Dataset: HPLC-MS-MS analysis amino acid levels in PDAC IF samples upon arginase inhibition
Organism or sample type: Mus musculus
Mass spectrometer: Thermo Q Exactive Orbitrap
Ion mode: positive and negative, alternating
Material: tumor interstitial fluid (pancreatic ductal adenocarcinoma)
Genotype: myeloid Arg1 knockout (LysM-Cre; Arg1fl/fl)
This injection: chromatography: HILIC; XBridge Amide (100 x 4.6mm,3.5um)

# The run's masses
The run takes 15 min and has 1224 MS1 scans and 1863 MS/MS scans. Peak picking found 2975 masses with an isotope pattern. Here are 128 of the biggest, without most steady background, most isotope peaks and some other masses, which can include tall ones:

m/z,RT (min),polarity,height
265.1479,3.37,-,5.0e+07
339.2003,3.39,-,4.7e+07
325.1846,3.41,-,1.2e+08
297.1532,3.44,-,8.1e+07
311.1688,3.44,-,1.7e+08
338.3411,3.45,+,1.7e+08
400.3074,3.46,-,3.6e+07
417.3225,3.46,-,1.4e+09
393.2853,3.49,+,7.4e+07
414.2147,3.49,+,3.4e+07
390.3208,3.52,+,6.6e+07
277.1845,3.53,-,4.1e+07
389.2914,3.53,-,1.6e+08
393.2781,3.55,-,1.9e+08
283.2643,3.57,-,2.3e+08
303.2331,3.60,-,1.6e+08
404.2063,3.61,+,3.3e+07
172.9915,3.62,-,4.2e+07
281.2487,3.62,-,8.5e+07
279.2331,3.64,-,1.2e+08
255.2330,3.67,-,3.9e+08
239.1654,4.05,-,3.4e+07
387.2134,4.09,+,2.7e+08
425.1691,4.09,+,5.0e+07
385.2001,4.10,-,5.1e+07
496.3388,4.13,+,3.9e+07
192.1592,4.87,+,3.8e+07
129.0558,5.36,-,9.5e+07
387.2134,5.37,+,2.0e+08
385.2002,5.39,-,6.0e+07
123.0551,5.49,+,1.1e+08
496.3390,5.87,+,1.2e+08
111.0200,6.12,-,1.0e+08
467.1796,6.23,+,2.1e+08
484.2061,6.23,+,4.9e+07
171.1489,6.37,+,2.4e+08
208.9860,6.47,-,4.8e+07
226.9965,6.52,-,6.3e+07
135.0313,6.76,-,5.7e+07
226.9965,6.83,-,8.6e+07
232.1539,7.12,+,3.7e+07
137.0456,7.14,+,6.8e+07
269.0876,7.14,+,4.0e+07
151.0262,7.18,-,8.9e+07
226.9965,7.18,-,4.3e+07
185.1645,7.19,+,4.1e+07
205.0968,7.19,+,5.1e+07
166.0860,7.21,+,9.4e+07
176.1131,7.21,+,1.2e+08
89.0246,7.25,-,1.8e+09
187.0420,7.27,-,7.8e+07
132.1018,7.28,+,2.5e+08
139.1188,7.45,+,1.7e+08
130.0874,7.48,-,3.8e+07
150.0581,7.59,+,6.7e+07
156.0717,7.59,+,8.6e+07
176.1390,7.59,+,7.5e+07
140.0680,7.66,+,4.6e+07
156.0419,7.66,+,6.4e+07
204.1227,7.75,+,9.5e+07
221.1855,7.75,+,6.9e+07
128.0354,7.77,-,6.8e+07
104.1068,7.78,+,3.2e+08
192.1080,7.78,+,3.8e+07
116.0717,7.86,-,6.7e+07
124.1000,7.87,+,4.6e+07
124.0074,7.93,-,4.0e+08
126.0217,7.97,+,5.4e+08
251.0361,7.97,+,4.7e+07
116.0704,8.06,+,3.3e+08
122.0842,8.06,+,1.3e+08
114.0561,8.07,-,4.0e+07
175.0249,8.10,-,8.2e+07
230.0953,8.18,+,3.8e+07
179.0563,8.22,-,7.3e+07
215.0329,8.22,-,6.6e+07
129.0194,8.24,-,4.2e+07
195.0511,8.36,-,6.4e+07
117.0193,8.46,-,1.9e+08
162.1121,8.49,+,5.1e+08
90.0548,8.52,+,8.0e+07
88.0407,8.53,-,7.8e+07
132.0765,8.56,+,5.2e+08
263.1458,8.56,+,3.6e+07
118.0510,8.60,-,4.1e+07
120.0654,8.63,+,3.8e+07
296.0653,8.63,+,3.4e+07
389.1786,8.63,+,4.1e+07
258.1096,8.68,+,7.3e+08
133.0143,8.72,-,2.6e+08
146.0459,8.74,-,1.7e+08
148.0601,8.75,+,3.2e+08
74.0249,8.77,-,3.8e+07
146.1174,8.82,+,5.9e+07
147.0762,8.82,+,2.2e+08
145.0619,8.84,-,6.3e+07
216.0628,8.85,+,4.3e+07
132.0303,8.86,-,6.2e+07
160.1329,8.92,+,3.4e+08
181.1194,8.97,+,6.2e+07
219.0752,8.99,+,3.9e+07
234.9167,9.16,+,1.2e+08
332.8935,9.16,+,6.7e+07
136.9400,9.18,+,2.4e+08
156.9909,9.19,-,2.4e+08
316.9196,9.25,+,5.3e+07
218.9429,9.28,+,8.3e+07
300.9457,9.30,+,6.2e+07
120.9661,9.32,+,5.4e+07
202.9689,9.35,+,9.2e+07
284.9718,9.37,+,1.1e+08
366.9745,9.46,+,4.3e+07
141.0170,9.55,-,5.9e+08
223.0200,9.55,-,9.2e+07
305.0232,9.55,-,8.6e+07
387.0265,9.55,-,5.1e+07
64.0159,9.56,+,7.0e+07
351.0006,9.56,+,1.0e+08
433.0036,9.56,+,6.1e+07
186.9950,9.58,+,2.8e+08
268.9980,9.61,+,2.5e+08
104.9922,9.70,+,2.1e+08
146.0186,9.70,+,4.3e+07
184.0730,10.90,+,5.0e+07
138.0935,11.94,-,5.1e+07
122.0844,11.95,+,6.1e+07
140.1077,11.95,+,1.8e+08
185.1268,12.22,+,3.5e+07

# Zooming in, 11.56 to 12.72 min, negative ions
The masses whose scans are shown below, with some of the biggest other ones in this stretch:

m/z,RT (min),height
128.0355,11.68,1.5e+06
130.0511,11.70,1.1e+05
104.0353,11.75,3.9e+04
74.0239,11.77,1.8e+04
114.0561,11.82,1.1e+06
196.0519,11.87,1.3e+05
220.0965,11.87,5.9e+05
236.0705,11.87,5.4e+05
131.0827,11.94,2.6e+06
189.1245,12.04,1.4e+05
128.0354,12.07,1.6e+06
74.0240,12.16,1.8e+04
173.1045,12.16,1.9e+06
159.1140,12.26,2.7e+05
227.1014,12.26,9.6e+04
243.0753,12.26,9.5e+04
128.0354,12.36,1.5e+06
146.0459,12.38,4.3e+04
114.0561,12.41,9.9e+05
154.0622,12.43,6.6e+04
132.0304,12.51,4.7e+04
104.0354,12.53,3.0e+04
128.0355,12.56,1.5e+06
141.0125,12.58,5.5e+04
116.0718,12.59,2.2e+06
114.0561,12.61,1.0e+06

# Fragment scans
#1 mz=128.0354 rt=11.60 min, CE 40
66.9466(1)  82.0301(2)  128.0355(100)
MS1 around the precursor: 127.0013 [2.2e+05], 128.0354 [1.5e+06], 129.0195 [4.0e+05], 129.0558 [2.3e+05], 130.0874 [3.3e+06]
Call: Composition C5H6NO3-; not identified further. A better scan would help confirm this.
Peak formulas, by exact mass:
- m/z 82.0301 C4H4NO- (CH2O2 lost)
- m/z 128.0355 C5H6NO3- precursor

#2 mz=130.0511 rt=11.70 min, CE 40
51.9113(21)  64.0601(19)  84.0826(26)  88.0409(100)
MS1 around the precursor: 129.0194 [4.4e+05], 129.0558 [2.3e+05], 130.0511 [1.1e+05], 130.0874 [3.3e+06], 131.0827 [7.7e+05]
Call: Best ion formula, uncertain: C5H8NO3-. The spectrum may be mixed.
Peak formulas, by exact mass:
- m/z 88.0409 C3H6NO2- (C2H2O lost)

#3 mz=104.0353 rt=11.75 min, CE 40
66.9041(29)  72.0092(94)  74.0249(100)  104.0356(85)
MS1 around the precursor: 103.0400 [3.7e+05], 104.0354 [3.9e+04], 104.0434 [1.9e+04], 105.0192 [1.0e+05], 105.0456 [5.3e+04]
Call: [M-H]- of C3H7NO3, probably SERINE, NC(CO)C(=O)O. A better scan would help confirm this.
Possible structures for C3H7NO3 [M-H]- (probability):
- 83% SERINE, NC(CO)C(=O)O
- 17% other
Peak formulas, by exact mass:
- m/z 72.0092 C2H2NO2- (CH4O lost)
- m/z 74.0249 C2H4NO2- glycinate
- m/z 104.0356 C3H6NO3- precursor

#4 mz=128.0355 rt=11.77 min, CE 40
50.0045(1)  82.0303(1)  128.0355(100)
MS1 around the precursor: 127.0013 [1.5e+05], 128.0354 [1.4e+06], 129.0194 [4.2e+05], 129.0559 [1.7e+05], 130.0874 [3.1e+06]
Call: Composition C5H6NO3-; not identified further. A better scan would help confirm this.
Peak formulas, by exact mass:
- m/z 50.0045 C3N- (C2H6O3 lost)
- m/z 82.0303 C4H4NO- (CH2O2 lost)
- m/z 128.0355 C5H6NO3- precursor

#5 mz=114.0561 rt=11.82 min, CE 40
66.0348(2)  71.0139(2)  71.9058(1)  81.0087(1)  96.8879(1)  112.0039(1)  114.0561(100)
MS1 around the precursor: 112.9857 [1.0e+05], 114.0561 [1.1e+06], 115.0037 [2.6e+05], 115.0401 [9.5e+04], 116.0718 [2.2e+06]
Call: Composition C5H8NO2-; not identified further. A better scan would help confirm this.
Peak formulas, by exact mass:
- m/z 66.0348 C4H4N- (CH4O2 lost)
- m/z 71.0139 C3H3O2- (C2H5N lost)
- m/z 114.0561 C5H8NO2- precursor

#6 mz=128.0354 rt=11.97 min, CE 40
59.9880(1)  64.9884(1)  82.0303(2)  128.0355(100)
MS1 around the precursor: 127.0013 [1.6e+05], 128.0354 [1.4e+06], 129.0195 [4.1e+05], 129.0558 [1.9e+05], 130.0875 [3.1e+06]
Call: Best ion formula, uncertain: C5H6NO3-.

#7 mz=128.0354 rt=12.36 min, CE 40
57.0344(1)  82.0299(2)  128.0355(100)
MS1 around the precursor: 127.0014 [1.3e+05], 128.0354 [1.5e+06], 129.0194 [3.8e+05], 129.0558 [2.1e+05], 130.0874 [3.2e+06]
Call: Composition C5H6NO3-; not identified further.
Peak formulas, by exact mass:
- m/z 57.0344 C3H5O- (C2HNO2 lost)
- m/z 82.0299 C4H4NO- (CH2O2 lost)
- m/z 128.0355 C5H6NO3- precursor

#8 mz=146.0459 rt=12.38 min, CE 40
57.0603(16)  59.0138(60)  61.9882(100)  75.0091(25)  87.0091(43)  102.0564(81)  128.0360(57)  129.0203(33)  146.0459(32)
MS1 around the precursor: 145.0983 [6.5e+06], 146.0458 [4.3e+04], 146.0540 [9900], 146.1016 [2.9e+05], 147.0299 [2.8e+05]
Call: Composition C5H8NO4-; not identified further.
Peak formulas, by exact mass:
- m/z 59.0138 C2H3O2- (C3H5NO2 lost)
- m/z 75.0091 C2H3O3- (C3H5NO lost)
- m/z 87.0091 C3H3O3- (C2H5NO lost)
- m/z 102.0564 C4H8NO2- (CO2 lost)
- m/z 128.0360 C5H6NO3- (H2O lost)
- m/z 146.0459 C5H8NO4- precursor

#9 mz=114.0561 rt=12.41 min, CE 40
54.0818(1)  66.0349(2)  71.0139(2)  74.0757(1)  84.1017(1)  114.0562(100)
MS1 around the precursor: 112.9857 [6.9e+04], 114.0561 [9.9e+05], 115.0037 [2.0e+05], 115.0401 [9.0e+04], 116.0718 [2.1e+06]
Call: Best ion formula, uncertain: C5H8NO2-.
Peak formulas, by exact mass:
- m/z 66.0349 C4H4N- (CH4O2 lost)
- m/z 71.0139 C3H3O2- (C2H5N lost)
- m/z 114.0562 C5H8NO2- precursor

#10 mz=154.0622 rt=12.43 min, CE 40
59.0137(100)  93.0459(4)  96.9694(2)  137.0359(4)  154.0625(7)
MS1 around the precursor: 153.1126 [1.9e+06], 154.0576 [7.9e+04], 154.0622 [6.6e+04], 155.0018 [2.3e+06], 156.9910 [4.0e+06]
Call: Composition C6H8N3O2-; not identified further. Class: Carboxylic acids and derivatives.
Peak formulas, by exact mass:
- m/z 59.0137 C2H3O2- (C4H5N3 lost)
- m/z 154.0625 C6H8N3O2- precursor

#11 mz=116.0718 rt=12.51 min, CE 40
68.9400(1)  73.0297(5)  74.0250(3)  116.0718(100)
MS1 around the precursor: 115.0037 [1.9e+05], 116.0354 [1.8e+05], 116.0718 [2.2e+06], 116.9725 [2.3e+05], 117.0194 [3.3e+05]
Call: Composition C5H10NO2-; not identified further.
Peak formulas, by exact mass:
- m/z 73.0297 C3H5O2- (C2H5N lost)
- m/z 74.0250 C2H4NO2- (C3H6 lost)
- m/z 116.0718 C5H10NO2- precursor

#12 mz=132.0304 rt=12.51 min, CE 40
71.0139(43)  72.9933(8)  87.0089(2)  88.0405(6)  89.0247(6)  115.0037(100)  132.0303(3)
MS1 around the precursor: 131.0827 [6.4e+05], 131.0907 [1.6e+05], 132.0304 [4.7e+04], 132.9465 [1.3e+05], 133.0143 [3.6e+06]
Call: Composition C4H6NO4-; not identified further. Class: Carboxylic acids and derivatives.
Peak formulas, by exact mass:
- m/z 71.0139 C3H3O2- (CH3NO2 lost)
- m/z 72.9933 C2HO3- (C2H5NO lost)
- m/z 88.0405 C3H6NO2- (CO2 lost)
- m/z 89.0247 C3H5O3- (HNCO lost)
- m/z 115.0037 C4H3O4- (NH3 lost)
- m/z 132.0303 C4H6NO4- precursor

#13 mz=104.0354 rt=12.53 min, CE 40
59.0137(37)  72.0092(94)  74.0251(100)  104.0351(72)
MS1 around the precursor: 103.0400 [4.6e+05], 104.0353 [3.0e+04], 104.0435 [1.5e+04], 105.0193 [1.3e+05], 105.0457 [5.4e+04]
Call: [M-H]- of C3H7NO3, probably SERINE, NC(CO)C(=O)O. Class: Carboxylic acids and derivatives.
Possible structures for C3H7NO3 [M-H]- (probability):
- 89% SERINE, NC(CO)C(=O)O
- 11% other
Peak formulas, by exact mass:
- m/z 59.0137 C2H3O2- acetate or sugar cross-ring ion
- m/z 72.0092 C2H2NO2- (CH4O lost)
- m/z 74.0251 C2H4NO2- glycinate
- m/z 104.0351 C3H6NO3- precursor

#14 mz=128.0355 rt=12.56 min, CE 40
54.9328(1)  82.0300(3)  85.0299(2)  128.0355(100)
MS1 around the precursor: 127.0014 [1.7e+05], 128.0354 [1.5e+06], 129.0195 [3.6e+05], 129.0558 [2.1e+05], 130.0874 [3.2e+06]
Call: Composition C5H6NO3-; not identified further.
Peak formulas, by exact mass:
- m/z 82.0300 C4H4NO- (CH2O2 lost)
- m/z 85.0299 C4H5O2- (HNCO lost)
- m/z 128.0355 C5H6NO3- precursor

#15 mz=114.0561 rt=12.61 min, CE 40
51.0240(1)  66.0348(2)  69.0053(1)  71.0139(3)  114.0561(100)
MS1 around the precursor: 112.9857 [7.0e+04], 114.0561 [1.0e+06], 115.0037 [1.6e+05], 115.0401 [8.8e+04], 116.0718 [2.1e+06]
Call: Composition C5H8NO2-; not identified further.
Peak formulas, by exact mass:
- m/z 51.0240 C4H3- (CH5NO2 lost)
- m/z 66.0348 C4H4N- (CH4O2 lost)
- m/z 71.0139 C3H3O2- (C2H5N lost)
- m/z 114.0561 C5H8NO2- precursor

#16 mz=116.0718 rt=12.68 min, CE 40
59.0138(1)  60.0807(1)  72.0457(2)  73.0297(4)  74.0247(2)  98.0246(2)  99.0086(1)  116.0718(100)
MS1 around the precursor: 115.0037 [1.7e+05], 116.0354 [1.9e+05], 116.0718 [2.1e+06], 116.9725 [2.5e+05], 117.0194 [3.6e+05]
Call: Composition C5H10NO2-; not identified further. Class: Carboxylic acids and derivatives.
Peak formulas, by exact mass:
- m/z 59.0138 C2H3O2- (C3H7N lost)
- m/z 72.0457 C3H6NO- (C2H4O lost)
- m/z 73.0297 C3H5O2- (C2H5N lost)
- m/z 74.0247 C2H4NO2- (C3H6 lost)
- m/z 116.0718 C5H10NO2- precursor

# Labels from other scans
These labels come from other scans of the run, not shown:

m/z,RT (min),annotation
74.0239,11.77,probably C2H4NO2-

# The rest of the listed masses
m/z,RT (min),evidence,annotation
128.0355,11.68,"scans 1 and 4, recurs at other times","probably C5H6NO3- (perhaps background, or a peak's tail)"
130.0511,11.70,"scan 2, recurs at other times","tentatively C5H8NO3- (the spectrum may be mixed) (perhaps background, or a peak's tail)"
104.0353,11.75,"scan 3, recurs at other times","likely SERINE, C3H7NO3 [M-H]- (perhaps background, or a peak's tail)"
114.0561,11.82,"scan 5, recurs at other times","probably C5H8NO2- (perhaps background, or a peak's tail)"
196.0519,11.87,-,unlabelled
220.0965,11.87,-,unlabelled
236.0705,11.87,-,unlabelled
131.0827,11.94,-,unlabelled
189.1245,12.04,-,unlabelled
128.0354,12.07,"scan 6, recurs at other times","tentatively C5H6NO3- (perhaps background, or a peak's tail)"
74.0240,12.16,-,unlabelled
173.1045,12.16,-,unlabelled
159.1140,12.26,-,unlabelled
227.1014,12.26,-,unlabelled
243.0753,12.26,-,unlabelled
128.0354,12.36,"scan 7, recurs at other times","C5H6NO3- (perhaps background, or a peak's tail)"
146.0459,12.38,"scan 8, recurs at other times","C5H8NO4- (perhaps background, or a peak's tail)"
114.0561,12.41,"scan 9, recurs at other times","tentatively C5H8NO2- (perhaps background, or a peak's tail)"
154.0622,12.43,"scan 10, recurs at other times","C6H8N3O2- (perhaps background, or a peak's tail)"
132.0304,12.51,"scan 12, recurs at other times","C4H6NO4- (perhaps background, or a peak's tail)"
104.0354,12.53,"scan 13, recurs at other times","likely SERINE, C3H7NO3 [M-H]- (perhaps background, or a peak's tail)"
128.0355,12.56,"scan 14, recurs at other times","C5H6NO3- (perhaps background, or a peak's tail)"
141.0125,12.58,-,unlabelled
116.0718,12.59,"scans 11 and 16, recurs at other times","C5H10NO2- (perhaps background, or a peak's tail)"
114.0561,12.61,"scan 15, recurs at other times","C5H8NO2- (perhaps background, or a peak's tail)"